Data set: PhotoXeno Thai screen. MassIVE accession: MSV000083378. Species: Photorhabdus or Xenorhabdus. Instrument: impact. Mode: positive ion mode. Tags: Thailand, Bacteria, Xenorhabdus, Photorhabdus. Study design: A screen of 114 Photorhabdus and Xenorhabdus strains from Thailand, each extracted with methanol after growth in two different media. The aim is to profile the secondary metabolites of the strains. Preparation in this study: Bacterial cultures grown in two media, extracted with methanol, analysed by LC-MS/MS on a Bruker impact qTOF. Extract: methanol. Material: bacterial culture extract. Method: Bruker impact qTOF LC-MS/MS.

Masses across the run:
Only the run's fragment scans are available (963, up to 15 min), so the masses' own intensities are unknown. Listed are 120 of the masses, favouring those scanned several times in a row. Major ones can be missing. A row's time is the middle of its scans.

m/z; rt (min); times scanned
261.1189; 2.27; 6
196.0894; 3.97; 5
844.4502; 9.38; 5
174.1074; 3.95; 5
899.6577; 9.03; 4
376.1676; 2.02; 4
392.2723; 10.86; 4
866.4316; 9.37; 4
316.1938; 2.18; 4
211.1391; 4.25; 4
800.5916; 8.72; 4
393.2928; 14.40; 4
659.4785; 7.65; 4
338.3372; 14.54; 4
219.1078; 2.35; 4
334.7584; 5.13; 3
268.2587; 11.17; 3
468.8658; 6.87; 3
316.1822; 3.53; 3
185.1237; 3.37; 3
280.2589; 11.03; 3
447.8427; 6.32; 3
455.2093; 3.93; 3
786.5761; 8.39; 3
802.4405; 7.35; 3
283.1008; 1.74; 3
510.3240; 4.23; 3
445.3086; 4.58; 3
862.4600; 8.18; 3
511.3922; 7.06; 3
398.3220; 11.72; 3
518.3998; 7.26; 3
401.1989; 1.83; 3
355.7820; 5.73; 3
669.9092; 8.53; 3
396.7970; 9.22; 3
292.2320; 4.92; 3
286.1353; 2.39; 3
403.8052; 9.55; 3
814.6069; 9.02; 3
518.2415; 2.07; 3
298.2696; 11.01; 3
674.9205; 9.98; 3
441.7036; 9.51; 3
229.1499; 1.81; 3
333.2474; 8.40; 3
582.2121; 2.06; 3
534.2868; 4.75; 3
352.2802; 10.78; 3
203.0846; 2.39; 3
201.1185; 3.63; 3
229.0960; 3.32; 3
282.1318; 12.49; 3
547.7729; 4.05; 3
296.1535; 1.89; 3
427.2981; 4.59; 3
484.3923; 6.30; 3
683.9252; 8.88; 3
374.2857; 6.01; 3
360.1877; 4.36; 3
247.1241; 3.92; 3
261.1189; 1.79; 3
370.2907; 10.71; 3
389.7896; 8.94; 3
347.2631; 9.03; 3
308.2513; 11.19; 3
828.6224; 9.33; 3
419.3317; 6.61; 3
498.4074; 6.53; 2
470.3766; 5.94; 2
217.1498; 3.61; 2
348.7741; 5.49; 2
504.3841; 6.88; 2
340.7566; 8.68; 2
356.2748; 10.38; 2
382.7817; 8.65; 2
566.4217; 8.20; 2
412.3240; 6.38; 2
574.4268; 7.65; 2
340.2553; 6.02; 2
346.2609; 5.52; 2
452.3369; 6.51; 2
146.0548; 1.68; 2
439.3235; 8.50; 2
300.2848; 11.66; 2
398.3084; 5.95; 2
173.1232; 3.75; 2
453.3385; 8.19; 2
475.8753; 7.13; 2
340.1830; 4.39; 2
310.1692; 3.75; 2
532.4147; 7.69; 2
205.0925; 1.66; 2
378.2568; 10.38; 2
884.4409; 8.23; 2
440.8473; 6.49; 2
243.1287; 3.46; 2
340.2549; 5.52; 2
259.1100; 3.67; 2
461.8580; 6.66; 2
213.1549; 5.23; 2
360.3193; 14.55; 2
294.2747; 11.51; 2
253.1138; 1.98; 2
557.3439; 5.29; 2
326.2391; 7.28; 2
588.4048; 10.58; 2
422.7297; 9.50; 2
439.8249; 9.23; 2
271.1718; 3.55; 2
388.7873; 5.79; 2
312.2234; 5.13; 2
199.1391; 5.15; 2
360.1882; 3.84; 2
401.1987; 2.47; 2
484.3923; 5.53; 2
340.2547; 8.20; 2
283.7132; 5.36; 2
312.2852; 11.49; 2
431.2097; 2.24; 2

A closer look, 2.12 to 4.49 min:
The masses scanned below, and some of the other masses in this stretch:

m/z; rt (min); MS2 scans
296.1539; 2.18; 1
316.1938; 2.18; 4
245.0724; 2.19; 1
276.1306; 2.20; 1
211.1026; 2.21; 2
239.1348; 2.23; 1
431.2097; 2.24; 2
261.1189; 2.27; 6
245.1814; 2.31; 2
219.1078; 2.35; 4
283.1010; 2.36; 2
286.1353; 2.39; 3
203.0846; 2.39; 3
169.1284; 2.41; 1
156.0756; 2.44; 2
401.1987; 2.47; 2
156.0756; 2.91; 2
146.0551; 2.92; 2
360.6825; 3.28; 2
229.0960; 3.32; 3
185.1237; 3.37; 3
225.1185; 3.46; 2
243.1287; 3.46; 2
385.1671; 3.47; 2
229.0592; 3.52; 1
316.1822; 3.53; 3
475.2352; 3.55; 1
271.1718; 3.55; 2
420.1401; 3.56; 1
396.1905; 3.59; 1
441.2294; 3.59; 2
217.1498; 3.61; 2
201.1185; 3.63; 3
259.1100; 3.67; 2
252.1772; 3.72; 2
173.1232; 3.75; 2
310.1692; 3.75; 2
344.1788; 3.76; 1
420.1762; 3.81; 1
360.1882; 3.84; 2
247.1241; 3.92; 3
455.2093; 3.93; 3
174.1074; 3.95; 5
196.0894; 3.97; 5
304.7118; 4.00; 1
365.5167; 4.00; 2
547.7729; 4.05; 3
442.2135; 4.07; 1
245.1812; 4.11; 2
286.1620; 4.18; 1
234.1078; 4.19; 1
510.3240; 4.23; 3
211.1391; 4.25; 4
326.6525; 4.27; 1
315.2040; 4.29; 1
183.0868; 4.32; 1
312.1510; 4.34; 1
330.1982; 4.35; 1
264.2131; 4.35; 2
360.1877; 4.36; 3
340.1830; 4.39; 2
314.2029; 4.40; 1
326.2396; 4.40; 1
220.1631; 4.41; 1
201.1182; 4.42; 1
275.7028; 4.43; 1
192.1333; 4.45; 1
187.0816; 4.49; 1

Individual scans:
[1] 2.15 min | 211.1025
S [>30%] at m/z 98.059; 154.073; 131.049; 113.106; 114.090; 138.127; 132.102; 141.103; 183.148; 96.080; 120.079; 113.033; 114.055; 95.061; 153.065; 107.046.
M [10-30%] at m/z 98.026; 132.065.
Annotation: Small ions: 113.106 C6H13N2+, 95.061 C5H7N2+. No formula scored well. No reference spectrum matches.

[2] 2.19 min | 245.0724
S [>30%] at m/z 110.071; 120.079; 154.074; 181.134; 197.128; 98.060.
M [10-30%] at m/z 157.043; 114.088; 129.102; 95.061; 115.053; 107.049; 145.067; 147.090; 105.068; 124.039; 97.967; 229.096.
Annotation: Small ions: 95.061 C5H7N2+. No formula scored well. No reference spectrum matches.

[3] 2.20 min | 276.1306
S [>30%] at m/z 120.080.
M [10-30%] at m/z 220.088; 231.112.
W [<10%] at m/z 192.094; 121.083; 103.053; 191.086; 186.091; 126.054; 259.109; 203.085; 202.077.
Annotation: [M+H]+ of C14H17N3O3; a weak lead is Cyclo(S-Phe-S-Gln), NC(=O)CCC1NC(=O)C(Cc2ccccc2)NC1=O or something close to it. This scan alone may not settle the call. Confidence 0.51.

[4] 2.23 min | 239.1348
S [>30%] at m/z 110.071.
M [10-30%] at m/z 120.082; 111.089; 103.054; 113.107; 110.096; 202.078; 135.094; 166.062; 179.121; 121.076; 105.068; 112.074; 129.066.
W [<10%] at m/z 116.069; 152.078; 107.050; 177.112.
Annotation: Small ions: 116.069 C5H10NO2+, 113.107 C6H13N2+. No formula scored well. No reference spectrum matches.

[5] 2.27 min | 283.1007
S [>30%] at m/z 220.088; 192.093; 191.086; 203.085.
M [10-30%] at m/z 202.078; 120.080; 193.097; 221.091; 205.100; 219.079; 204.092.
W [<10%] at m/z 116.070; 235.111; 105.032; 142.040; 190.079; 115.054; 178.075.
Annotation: The ion is C14H16N2NaO3+. Another ion of the same compound would help confirm this. Some main peaks are unassigned, so the spectrum may be mixed.

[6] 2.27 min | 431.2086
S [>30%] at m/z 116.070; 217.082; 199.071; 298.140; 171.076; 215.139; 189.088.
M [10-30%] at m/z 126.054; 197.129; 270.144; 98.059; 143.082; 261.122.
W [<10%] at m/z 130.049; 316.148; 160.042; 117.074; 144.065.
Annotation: Ion C18H31N4O8+, likely [M+H]+ of C18H30N4O8; structure open. Confidence 0.85.

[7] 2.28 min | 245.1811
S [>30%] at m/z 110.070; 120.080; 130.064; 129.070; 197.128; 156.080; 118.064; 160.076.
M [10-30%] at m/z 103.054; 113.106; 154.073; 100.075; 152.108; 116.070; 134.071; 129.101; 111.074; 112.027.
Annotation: No formula scored well. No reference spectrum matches.

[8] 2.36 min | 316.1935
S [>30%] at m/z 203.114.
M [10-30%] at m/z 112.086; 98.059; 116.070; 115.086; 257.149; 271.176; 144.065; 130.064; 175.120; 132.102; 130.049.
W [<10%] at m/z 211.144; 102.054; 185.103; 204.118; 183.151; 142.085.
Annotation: Ion C13H26N5O4+, likely [M+H]+ of C13H25N5O4; structure open. Confidence 0.82.

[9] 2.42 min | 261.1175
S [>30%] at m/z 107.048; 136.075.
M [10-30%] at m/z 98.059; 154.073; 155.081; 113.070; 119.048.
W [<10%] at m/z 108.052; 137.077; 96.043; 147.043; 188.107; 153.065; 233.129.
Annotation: Ranked ion formulas (unconfirmed): C9H17N4O5+ 0.17. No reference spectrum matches.

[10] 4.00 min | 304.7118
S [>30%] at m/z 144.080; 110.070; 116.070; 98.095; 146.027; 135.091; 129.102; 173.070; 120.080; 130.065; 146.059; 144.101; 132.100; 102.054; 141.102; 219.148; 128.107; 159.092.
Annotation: Small ions: 102.054 C4H8NO2+, 98.095 C6H12N+. No formula scored well. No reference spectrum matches.

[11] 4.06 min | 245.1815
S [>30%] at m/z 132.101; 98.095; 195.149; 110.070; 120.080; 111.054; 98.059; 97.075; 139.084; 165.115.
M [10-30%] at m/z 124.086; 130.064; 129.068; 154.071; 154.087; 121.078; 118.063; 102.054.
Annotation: Ranked ion formulas (unconfirmed): C12H25N2O3+ 0.14. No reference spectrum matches.

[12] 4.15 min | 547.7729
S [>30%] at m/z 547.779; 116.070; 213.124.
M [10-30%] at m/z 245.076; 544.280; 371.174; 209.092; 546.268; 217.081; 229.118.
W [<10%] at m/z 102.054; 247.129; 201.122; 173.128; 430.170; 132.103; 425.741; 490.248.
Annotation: Small ions: 116.070 C5H10NO2+, 102.054 C4H8NO2+. No formula scored well. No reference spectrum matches.

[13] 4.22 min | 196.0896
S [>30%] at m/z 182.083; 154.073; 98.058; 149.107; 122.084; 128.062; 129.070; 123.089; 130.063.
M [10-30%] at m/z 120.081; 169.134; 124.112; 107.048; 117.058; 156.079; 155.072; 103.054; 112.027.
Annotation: No formula scored well. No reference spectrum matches.

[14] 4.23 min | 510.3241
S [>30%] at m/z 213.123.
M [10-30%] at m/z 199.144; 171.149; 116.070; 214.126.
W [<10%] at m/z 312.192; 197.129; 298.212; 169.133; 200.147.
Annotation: [M+H]+ of C25H43N5O6; probably CC(C)C(N)C(=O)NC(C(=O)NC(C(=O)N1CCCC1C(=O)N1CCCC1C(=O)O)C(C)C)C(C)C or a near isomer. Confidence 0.78. Likely class: Polypeptides.

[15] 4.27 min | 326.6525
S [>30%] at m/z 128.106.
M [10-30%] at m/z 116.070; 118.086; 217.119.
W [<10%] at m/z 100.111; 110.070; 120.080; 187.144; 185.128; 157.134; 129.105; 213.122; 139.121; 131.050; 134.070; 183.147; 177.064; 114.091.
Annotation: Small ions: 118.086 C5H12NO2+, 116.070 C5H10NO2+, 100.111 C6H14N+. No formula scored well. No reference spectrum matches.

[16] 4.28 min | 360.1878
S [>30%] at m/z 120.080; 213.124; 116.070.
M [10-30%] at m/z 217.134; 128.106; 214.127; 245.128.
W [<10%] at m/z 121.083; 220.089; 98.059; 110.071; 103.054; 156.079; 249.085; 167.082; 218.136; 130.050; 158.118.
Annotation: [M+H]+ of C19H25N3O4; probably Phe-Pro-Pro, NC(Cc1ccccc1)C(=O)N1CCCC1C(=O)N1CCCC1C(=O)O or a near isomer. Confidence 0.74. Likely class: Polypeptides.

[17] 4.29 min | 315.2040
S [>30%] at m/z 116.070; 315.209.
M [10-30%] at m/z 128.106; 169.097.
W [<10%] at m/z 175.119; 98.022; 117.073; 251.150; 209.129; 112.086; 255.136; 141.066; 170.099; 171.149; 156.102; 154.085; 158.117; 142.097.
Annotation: Small ions: 116.070 C5H10NO2+. Ranked ion formulas (unconfirmed): C19H27N2O2+ 0.58. Top candidate: [M+H]+ of C19H26N2O2. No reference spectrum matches.

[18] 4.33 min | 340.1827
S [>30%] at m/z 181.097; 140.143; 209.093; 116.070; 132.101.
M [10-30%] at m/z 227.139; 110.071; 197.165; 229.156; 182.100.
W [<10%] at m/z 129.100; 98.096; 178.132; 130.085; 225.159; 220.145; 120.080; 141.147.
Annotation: Best ion formula, uncertain: C16H26N3O5+. This scan alone may not settle the call. Confidence 0.70.

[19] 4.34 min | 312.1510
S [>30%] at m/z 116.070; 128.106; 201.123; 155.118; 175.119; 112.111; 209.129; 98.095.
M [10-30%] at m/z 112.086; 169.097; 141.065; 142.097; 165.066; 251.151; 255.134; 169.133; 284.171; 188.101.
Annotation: Small ions: 116.070 C5H10NO2+, 112.111 C7H14N+, 98.095 C6H12N+. No formula scored well. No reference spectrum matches.

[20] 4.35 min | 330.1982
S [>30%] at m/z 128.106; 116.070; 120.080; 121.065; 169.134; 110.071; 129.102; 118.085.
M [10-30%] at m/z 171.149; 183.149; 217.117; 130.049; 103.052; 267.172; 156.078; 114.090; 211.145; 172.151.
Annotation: Best ion formula, uncertain: C15H28N3O5+. This scan alone may not settle the call. Confidence 0.71.

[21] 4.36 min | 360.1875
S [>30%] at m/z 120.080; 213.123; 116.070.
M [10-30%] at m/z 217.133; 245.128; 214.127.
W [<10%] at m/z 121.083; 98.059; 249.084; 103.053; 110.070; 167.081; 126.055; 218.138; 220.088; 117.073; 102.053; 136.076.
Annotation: [M+H]+ of C19H25N3O4; probably Phe-Pro-Pro, NC(Cc1ccccc1)C(=O)N1CCCC1C(=O)N1CCCC1C(=O)O or a near isomer. Confidence 0.75. Likely class: Polypeptides.

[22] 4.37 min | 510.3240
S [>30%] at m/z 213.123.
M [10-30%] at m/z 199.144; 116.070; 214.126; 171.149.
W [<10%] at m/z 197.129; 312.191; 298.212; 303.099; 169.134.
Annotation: [M+H]+ of C25H43N5O6; probably CC(C)C(N)C(=O)NC(C(=O)NC(C(=O)N1CCCC1C(=O)N1CCCC1C(=O)O)C(C)C)C(C)C or a near isomer. Confidence 0.78.

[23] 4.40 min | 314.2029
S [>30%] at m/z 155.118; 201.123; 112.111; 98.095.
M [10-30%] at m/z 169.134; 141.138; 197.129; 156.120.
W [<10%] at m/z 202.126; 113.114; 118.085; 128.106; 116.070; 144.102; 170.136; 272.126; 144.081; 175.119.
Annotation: Ion C15H28N3O4+, likely [M+H]+ of C15H27N3O4; structure open. Confidence 0.71. Likely class: Carboxylic acids and derivatives.

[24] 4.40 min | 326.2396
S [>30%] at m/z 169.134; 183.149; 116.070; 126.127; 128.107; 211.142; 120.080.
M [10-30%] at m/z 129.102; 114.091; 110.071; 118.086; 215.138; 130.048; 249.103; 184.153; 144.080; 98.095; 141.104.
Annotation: Small ions: 126.127 C8H16N+, 118.086 C5H12NO2+, 116.070 C5H10NO2+, 98.095 C6H12N+. Ranked ion formulas (unconfirmed): C17H32N3O3+ 0.10. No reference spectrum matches.

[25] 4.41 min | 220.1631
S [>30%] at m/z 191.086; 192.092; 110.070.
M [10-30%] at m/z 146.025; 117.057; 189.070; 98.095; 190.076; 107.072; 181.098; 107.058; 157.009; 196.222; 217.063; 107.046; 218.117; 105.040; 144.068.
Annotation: Small ions: 98.095 C6H12N+. No formula scored well. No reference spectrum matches.

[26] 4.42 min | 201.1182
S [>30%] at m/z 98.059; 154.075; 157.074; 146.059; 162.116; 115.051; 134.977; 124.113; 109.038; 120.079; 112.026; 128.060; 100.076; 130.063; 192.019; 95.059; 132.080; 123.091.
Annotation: Small ions: 124.113 C8H14N+. No formula scored well. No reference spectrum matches.

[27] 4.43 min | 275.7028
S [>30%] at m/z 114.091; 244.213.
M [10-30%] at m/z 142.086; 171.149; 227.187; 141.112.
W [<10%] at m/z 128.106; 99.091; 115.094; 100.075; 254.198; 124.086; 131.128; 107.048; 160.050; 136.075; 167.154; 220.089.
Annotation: No formula scored well. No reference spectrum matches.

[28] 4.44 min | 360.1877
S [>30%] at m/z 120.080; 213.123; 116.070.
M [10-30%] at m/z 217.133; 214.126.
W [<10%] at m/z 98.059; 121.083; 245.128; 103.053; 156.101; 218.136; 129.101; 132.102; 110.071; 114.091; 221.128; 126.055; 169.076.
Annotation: [M+H]+ of C19H25N3O4; probably Phe-Pro-Pro, NC(Cc1ccccc1)C(=O)N1CCCC1C(=O)N1CCCC1C(=O)O or a near isomer. Confidence 0.75. Likely class: Polypeptides.

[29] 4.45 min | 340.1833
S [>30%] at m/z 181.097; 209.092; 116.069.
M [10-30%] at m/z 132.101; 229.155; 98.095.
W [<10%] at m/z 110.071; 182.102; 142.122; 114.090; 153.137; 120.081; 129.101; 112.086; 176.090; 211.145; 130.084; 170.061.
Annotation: Ion C16H26N3O5+, likely [M+H]+ of C16H25N3O5; structure open. This scan alone may not settle the call. Confidence 0.84.

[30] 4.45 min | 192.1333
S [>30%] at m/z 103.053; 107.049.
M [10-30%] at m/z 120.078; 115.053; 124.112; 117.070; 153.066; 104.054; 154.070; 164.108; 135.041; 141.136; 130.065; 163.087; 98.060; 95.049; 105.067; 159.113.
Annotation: Small ions: 141.136 C8H17N2+, 124.112 C8H14N+. No formula scored well. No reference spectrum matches.

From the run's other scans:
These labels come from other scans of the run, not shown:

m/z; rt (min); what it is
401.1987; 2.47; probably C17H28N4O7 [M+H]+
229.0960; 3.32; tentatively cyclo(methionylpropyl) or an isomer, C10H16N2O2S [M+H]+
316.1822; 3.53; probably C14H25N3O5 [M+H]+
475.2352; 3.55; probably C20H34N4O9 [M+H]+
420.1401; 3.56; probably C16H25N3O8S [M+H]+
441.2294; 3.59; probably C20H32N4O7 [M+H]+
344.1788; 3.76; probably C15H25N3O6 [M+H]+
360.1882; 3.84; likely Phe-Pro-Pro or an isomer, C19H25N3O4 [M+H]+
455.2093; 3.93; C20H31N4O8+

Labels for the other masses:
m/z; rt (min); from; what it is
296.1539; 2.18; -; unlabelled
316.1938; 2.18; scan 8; probably C13H25N5O4 [M+H]+
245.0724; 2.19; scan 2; unlabelled
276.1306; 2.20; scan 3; tentatively Cyclo(S-Phe-S-Gln) or an isomer, C14H17N3O3 [M+H]+
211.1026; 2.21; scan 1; unlabelled
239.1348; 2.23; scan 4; unlabelled
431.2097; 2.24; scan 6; probably C18H30N4O8 [M+H]+
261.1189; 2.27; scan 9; unlabelled
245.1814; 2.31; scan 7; unlabelled
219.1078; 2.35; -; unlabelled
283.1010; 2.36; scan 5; probably C14H16N2NaO3+ (the spectrum may be mixed)
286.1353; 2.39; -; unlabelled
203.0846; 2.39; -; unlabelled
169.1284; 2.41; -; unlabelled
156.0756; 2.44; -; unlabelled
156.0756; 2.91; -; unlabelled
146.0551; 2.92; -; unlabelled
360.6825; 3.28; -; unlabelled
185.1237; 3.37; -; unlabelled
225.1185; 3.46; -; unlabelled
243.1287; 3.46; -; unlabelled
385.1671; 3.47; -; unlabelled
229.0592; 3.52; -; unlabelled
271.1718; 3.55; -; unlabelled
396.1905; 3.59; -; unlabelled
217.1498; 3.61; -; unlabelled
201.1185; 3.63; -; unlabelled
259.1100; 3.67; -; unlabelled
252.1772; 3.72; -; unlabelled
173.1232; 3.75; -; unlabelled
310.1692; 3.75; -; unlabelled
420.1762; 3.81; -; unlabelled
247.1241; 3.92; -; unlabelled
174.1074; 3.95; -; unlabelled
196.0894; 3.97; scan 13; unlabelled
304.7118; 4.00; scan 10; unlabelled
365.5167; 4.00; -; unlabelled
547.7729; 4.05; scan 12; unlabelled
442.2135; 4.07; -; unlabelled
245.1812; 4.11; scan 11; unlabelled
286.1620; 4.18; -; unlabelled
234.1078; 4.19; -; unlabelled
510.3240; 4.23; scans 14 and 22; likely CC(C)C(N)C(=O)NC(C(=O)NC(C(=O)N1CCCC1C(=O)N1CCCC1C(=O)O)C(C)C)C(C)C or an isomer, C25H43N5O6 [M+H]+
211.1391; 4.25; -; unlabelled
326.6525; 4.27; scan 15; unlabelled
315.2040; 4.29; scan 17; unlabelled
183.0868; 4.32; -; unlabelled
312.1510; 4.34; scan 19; unlabelled
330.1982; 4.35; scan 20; tentatively C15H28N3O5+
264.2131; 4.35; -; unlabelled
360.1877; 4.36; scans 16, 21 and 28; likely Phe-Pro-Pro or an isomer, C19H25N3O4 [M+H]+
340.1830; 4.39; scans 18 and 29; probably C16H25N3O5 [M+H]+
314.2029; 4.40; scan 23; probably C15H27N3O4 [M+H]+
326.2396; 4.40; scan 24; unlabelled
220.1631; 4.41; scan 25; unlabelled
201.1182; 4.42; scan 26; unlabelled
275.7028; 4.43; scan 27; unlabelled
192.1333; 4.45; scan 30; unlabelled
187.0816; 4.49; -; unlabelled